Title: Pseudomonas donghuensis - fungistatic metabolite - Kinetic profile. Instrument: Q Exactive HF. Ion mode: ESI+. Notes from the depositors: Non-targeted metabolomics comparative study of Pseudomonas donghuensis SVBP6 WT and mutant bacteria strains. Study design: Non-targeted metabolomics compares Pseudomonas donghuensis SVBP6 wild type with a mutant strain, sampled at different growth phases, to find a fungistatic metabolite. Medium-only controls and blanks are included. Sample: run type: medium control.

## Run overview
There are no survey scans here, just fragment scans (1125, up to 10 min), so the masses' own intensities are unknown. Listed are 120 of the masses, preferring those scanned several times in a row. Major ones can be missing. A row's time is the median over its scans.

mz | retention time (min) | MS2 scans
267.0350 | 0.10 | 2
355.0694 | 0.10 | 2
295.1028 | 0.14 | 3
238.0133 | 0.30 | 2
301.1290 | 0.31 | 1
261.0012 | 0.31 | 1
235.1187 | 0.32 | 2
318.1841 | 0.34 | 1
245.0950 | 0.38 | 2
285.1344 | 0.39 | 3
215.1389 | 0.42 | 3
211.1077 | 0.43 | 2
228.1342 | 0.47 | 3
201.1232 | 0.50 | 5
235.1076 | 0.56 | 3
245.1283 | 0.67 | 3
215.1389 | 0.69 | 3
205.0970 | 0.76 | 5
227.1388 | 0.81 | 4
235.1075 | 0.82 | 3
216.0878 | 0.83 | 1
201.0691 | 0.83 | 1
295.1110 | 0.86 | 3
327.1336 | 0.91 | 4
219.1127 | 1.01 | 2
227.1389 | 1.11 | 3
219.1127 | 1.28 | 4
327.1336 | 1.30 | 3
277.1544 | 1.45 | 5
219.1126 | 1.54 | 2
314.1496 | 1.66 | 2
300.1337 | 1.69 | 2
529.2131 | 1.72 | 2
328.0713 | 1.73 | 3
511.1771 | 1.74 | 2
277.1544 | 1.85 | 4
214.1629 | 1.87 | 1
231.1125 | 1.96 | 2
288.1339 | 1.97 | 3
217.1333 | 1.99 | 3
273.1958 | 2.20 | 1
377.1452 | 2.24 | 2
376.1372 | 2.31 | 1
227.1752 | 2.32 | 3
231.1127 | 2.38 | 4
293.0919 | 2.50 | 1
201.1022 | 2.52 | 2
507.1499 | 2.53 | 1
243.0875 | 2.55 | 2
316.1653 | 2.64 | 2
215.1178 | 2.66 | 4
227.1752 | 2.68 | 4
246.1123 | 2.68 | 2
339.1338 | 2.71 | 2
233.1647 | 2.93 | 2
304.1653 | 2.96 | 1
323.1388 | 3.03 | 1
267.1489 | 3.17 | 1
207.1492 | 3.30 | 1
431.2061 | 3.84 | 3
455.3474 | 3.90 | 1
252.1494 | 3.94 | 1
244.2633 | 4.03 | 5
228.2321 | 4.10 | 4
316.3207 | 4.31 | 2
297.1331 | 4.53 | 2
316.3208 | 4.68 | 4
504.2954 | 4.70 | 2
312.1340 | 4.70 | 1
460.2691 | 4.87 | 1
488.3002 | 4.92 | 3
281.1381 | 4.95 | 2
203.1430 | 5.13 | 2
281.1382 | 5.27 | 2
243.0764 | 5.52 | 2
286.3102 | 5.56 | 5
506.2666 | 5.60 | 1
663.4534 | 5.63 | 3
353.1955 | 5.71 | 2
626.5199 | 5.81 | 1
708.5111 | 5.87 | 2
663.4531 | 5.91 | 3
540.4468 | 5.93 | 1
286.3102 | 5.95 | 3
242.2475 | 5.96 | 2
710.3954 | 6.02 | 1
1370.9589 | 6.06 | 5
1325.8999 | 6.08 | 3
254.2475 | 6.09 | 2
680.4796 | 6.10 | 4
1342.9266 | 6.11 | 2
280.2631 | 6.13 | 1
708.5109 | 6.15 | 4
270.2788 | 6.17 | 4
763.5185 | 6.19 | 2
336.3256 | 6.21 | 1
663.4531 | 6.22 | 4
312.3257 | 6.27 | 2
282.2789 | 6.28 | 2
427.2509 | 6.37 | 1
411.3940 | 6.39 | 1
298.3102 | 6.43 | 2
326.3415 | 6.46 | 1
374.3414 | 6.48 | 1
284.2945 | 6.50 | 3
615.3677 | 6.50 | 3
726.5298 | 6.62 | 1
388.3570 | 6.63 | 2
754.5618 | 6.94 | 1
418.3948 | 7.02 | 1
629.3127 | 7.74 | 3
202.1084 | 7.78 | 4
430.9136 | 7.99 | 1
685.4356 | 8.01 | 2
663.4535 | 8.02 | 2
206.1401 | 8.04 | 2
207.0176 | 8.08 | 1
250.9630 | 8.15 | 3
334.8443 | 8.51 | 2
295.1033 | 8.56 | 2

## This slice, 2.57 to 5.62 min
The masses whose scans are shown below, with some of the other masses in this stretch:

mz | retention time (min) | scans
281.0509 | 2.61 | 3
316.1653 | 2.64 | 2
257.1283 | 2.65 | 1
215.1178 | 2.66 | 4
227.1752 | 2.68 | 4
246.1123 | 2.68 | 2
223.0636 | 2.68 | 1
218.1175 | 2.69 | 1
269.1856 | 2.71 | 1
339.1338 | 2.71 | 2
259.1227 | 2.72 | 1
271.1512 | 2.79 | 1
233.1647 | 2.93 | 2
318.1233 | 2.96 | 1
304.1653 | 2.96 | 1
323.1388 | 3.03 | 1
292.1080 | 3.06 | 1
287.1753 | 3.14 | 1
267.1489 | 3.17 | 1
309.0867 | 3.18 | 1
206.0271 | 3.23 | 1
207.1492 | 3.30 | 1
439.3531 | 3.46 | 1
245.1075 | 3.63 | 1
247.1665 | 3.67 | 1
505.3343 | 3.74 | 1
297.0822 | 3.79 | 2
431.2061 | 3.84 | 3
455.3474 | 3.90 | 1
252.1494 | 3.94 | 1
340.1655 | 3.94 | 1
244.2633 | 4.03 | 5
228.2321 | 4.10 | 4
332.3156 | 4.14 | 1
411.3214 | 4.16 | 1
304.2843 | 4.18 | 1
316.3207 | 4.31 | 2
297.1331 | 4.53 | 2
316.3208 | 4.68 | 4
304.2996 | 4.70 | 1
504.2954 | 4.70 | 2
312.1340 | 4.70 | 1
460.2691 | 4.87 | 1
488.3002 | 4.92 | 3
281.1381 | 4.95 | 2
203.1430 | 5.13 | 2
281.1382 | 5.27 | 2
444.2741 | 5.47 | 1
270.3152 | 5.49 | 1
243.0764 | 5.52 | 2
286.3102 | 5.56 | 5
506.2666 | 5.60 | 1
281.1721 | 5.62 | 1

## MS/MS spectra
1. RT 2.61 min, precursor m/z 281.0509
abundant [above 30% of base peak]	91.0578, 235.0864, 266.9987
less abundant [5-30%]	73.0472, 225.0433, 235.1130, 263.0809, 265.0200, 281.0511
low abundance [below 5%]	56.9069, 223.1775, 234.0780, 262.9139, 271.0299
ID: Likely siloxane background ion.

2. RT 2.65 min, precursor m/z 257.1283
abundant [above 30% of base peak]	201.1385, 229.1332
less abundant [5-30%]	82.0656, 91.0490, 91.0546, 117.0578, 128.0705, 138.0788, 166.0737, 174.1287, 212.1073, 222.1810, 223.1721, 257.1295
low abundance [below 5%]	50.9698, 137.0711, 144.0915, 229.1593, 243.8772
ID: The ion is C15H17N2O2+. Class: Carboxylic acids and derivatives.
Assigned peaks:
- 257.1295 = precursor
- 229.1332 = C14H17N2O+ (loss of CO)
- 212.1073 = C14H14NO+ (loss of CH3NO)
- 201.1385 = C13H17N2+ (loss of C2O2)
- 174.1287 = C12H16N+ (loss of C3HNO2)
- 138.0788 = C7H10N2O+•
- 137.0711 = C7H9N2O+ (loss of C8H8O)
- 128.0705 = C6H10NO2+ (loss of C9H7N)
- 91.0546 = C7H7+ (loss of C8H10N2O2)
- 82.0656 = C5H8N+ (loss of C10H9NO2)

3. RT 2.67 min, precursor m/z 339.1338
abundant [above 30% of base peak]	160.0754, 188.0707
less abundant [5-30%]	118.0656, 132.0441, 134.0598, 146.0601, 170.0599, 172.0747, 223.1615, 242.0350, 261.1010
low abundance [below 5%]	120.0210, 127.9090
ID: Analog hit: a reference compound | COc1ccc(NC(Cc2c[nH]c3ccccc23)C(=O)O)cc1 | [M+H]+ | delta +27.9949 | +CO. Likely C19H18N2O4, observed as [M+H]+. The link is tentative.
Assigned peaks:
- 188.0707 = C11H10NO2+ (loss of C8H9NO2)
- 170.0599 = C11H8NO+ (loss of C8H11NO3)
- 160.0754 = C10H10NO+ (loss of C9H9NO3)
- 146.0601 = C9H8NO+ (loss of C10H11NO3)
- 134.0598 = C8H8NO+
- 118.0656 = C8H8N+

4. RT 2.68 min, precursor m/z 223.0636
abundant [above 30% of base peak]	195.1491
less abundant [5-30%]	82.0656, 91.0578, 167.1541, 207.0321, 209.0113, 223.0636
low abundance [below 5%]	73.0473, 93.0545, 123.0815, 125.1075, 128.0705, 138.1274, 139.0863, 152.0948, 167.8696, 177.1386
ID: Small ions: 82.0656 C5H8N+. No formula scored well. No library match.

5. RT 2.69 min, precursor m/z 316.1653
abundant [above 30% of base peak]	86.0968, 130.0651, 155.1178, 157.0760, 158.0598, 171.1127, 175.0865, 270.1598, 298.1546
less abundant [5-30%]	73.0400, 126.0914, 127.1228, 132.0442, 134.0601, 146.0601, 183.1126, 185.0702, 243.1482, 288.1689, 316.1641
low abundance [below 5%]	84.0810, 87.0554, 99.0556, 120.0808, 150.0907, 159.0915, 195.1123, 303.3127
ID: [M+H]+ of C17H21N3O3; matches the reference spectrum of CC(C)CC1NC(=O)C2CC3(O)c4ccccc4NC3N2C1=O. Stereochemistry is not determined.
Assigned peaks:
- 316.1641 = precursor
- 298.1546 = C17H20N3O2+ (loss of H2O)
- 270.1598 = C16H20N3O+ (loss of CH2O2)
- 195.1123 = C10H15N2O2+ (loss of C7H7NO)
- 185.0702 = C11H9N2O+ (loss of C6H13NO2)
- 183.1126 = C9H15N2O2+ (loss of C8H7NO)
- 175.0865 = C10H11N2O+ (loss of C7H11NO2)
- 171.1127 = C8H15N2O2+ (loss of C9H7NO)
- 159.0915 = C10H11N2+ (loss of C7H11NO3)
- 158.0598 = C10H8NO+ (loss of C7H14N2O2)
- 157.0760 = C10H9N2+ (loss of C7H13NO3)
- 155.1178 = C8H15N2O+ (loss of C9H7NO2)
- 150.0907 = C9H12NO+ (loss of C8H10N2O2)
- 146.0601 = C9H8NO+ (loss of C8H14N2O2)
- 134.0601 = C8H8NO+ (loss of C9H14N2O2)
- 132.0442 = C8H6NO+ (loss of C9H16N2O2)
- 130.0651 = C9H8N+ (loss of C8H14N2O3)
- 127.1228 = C7H15N2+ (loss of C10H7NO3)
- 126.0914 = C7H12NO+ (loss of C10H10N2O2)
- 120.0808 = C8H10N+ (loss of C9H12N2O3)
- 86.0968 = C5H12N+
- 84.0810 = C5H10N+
- 73.0400 = C2H5N2O+

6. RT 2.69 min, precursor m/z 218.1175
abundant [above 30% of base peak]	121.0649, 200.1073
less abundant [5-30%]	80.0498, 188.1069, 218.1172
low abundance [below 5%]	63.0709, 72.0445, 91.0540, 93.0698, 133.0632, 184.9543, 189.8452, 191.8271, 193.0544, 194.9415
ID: Ion C13H16NO2+, likely [M+H]+ of C13H15NO2; structure open.
Ranked candidates for C13H15NO2 [M+H]+:
- 14% OCc1cccn1CCc1ccc(O)cc1 (in silico)
- 5% [4-[[3-(hydroxymethyl)pyrrol-1-yl]methyl]phenyl]methanol, OCc1ccc(Cn2ccc(CO)c2)cc1
- 81% not listed
Assigned peaks:
- 218.1172 = precursor
- 200.1073 = C13H14NO+ (loss of H2O)
- 188.1069 = C12H14NO+ (loss of CH2O)
- 121.0649 = C8H9O+ (loss of C5H7NO)
- 93.0698 = C7H9+ (loss of C6H7NO2)
- 80.0498 = C5H6N+ (loss of C8H10O2)

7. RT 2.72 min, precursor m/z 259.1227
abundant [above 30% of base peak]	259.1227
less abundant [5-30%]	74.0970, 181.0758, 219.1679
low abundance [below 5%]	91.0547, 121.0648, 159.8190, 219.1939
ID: Ion C18H15N2+, likely [M+H]+ of C18H14N2; structure open.

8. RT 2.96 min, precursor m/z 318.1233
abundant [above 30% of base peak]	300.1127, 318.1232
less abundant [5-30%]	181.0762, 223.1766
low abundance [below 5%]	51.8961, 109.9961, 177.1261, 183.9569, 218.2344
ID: Ion formula probably C19H16N3O2+.
Assigned peaks:
- 318.1232 = precursor
- 300.1127 = C19H14N3O+ (loss of H2O)
- 181.0762 = C12H9N2+ (loss of C7H7NO2)

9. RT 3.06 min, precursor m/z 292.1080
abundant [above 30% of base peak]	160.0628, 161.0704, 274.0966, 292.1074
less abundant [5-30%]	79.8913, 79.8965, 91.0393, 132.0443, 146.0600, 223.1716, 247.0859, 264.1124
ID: Ion C17H14N3O2+, likely [M+H]+ of C17H13N3O2; structure open. Class: Diazanaphthalenes.
Ranked candidates for C17H13N3O2 [M+H]+:
- 16% O=C1Nc2ccccc2C1Cc1nc2ccccc2c(=O)[nH]1 (in silico)
- 5% O=c1c2ccccc2nc2n1C1Nc3ccccc3C1(O)C2
- 79% not listed
Assigned peaks:
- 292.1074 = precursor
- 264.1124 = C16H14N3O+ (loss of CO)
- 247.0859 = C16H11N2O+ (loss of CH3NO)
- 161.0704 = C9H9N2O+ (loss of C8H5NO)
- 160.0628 = C9H8N2O+•
- 146.0600 = C9H8NO+ (loss of C8H6N2O)
- 132.0443 = C8H6NO+ (loss of C9H8N2O)

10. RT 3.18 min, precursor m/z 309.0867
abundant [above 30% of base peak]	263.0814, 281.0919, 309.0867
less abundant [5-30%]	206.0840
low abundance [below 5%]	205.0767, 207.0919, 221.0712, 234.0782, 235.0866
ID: Likely Flazin, O=C(O)c1cc2c([nH]c3ccccc32)c(-c2ccc(CO)o2)n1 (C17H12N2O4, [M+H]+).
Ranked candidates for C17H12N2O4 [M+H]+:
- 76% Flazin, O=C(O)c1cc2c([nH]c3ccccc32)c(-c2ccc(CO)o2)n1
- 24% not listed
Assigned peaks:
- 309.0867 = precursor
- 281.0919 = C16H13N2O3+ (loss of CO)
- 263.0814 = C16H11N2O2+ (loss of CH2O2)

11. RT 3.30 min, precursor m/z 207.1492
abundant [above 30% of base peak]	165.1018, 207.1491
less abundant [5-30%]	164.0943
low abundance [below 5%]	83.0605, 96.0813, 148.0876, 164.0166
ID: Ion C12H19N2O+, likely [M+H]+ of C12H18N2O; structure open.
Assigned peaks:
- 207.1491 = precursor
- 165.1018 = C9H13N2O+ (loss of C3H6)
- 164.0943 = C9H12N2O+•
- 96.0813 = C6H10N+ (loss of C6H9NO)
- 83.0605 = C4H7N2+ (loss of C8H12O)

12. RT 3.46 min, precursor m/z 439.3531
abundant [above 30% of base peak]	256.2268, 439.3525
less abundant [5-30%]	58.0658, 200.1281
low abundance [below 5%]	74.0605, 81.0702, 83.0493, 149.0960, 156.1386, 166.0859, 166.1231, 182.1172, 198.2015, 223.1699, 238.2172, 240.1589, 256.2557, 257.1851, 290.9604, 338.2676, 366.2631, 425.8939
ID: Tentatively CC1(C)CC2(CC(C)(C)N1)OC1(CCCCCCCCCCC1)N(CC(O)CO)C2=O (C25H46N2O4, [M+H]+).
Ranked candidates for C25H46N2O4 [M+H]+:
- 62% CC1(C)CC2(CC(C)(C)N1)OC1(CCCCCCCCCCC1)N(CC(O)CO)C2=O
- 38% not listed
Assigned peaks:
- 439.3525 = precursor
- 256.2268 = C15H30NO2+ (loss of C10H17NO2)
- 240.1589 = C13H22NO3+ (loss of C12H25NO)
- 238.2172 = C15H28NO+
- 223.1699 = C14H23O2+
- 200.1281 = C10H18NO3+
- 182.1172 = C10H16NO2+
- 166.1231 = C10H16NO+
- 156.1386 = C9H18NO+
- 149.0960 = C10H13O+
- 83.0493 = C5H7O+
- 81.0702 = C6H9+
- 74.0605 = C3H8NO+
- 58.0658 = C3H8N+

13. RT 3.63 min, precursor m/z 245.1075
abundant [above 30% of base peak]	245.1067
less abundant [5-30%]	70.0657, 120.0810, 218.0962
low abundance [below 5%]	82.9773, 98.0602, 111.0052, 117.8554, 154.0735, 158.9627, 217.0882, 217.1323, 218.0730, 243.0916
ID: Ion C17H13N2+, likely [M+H]+ of C17H12N2; structure open.

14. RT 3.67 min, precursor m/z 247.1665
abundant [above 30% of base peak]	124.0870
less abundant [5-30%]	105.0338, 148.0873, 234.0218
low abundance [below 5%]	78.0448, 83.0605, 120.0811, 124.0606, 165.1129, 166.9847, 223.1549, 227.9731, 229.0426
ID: Ion formula probably C12H19N6+. This spectrum alone may not be enough to confirm it.
Assigned peaks:
- 148.0873 = C8H10N3+ (loss of C4H9N3)
- 124.0870 = C6H10N3+ (loss of C6H9N3)

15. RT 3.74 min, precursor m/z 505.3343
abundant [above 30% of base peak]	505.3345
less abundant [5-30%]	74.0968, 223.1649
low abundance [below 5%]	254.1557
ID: The ion is C24H50NaO9+. This ion alone may not settle the call.

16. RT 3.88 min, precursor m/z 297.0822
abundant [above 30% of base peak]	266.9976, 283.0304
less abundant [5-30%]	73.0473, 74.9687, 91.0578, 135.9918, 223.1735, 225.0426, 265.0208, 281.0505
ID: Reads as iron adduct ion (FeC10H25O4S+).

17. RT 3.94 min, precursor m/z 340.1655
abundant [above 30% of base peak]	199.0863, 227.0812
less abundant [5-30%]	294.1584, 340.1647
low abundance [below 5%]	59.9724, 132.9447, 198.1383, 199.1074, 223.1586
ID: Tentatively Cc1nc(C(=O)NC(CC(C)C)C(=O)O)cc2c1[nH]c1ccccc12 or a related isomer (C19H21N3O3, [M+H]+). Class: Harmala alkaloids.
Assigned peaks:
- 340.1647 = precursor
- 227.0812 = C13H11N2O2+ (loss of C6H11NO)
- 199.0863 = C12H11N2O+ (loss of C7H11NO2)

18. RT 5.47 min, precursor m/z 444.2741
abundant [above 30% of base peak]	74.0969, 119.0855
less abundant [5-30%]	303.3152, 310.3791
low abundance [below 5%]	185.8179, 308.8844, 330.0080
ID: Ranked ion formulas (unconfirmed): C26H38NO5+ 0.67. If C26H38NO5+: assigned ions: 119.0855 C9H11+, 74.0969 C4H12N+. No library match.

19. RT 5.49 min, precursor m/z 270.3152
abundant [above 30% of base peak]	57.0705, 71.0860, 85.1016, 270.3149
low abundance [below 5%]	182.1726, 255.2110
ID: The ion is C18H40N+. Class: Organonitrogen compounds.
Assigned peaks:
- 270.3149 = precursor
- 85.1016 = C6H13+ (loss of C12H27N)
- 71.0860 = C5H11+ (loss of C13H29N)
- 57.0705 = C4H9+

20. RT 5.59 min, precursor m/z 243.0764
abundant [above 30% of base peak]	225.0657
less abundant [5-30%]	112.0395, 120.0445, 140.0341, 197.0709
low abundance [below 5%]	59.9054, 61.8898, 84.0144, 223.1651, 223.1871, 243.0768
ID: Ion C13H11N2O3+, likely [M+H]+ of C13H10N2O3; structure open.
Ranked candidates for C13H10N2O3 [M+H]+:
- 11% O=Cc1ccccc1NC(=O)c1ncccc1O (in silico)
- 89% not listed
Assigned peaks:
- 243.0768 = precursor
- 225.0657 = C13H9N2O2+ (loss of H2O)
- 197.0709 = C12H9N2O+ (loss of CH2O2)
- 140.0341 = C6H6NO3+ (loss of C7H5N)
- 120.0445 = C7H6NO+ (loss of C6H5NO2)
- 112.0395 = C5H6NO2+ (loss of C8H5NO)

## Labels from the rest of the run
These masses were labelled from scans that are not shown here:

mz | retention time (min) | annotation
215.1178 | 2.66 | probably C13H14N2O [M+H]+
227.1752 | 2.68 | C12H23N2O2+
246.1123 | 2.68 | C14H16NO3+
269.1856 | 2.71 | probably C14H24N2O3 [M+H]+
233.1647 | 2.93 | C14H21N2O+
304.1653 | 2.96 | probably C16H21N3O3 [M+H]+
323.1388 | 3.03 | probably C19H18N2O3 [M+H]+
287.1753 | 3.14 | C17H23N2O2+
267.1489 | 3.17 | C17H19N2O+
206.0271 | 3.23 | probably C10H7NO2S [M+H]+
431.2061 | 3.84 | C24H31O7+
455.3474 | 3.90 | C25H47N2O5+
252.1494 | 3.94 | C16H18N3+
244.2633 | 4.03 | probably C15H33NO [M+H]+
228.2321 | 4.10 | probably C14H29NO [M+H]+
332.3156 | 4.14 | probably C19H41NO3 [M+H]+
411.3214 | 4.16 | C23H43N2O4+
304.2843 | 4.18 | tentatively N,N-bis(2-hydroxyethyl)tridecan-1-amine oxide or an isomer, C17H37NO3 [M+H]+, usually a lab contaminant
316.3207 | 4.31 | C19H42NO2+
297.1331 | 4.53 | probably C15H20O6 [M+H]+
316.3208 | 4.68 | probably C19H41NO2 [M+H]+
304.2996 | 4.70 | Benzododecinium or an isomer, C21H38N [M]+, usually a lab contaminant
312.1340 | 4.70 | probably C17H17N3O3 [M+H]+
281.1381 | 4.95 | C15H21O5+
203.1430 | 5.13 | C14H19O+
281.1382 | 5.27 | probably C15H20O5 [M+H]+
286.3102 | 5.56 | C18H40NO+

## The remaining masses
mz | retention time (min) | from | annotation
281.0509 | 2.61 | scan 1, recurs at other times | probably a siloxane background ion (perhaps background, or a peak's tail)
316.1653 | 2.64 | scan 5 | putatively CC(C)CC1NC(=O)C2CC3(O)c4ccccc4NC3N2C1=O or an isomer, C17H21N3O3 [M+H]+
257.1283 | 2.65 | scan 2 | C15H17N2O2+
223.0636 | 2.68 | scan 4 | unassigned
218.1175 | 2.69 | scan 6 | probably C13H15NO2 [M+H]+
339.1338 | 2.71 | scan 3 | probably C19H18N2O4 [M+H]+
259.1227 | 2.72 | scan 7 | probably C18H14N2 [M+H]+
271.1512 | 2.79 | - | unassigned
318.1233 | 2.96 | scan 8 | tentatively C19H16N3O2+
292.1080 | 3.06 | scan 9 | probably C17H13N3O2 [M+H]+
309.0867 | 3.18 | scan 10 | likely Flazin, C17H12N2O4 [M+H]+
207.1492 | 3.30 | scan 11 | probably C12H18N2O [M+H]+
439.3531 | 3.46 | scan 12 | tentatively CC1(C)CC2(CC(C)(C)N1)OC1(CCCCCCCCCCC1)N(CC(O)CO)C2=O, C25H46N2O4 [M+H]+, usually a lab contaminant
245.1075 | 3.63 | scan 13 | probably C17H12N2 [M+H]+
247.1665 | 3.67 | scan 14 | tentatively C12H19N6+
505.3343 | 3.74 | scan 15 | probably C24H50NaO9+
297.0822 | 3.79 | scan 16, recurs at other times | probably an iron adduct ion (perhaps background, or a peak's tail)
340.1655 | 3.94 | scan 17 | tentatively Cc1nc(C(=O)NC(CC(C)C)C(=O)O)cc2c1[nH]c1ccccc12 or an isomer, C19H21N3O3 [M+H]+
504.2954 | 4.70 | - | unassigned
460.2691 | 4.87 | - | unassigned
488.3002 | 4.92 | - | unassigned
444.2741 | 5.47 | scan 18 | unassigned
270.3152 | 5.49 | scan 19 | C18H40N+
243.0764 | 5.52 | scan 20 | probably C13H10N2O3 [M+H]+
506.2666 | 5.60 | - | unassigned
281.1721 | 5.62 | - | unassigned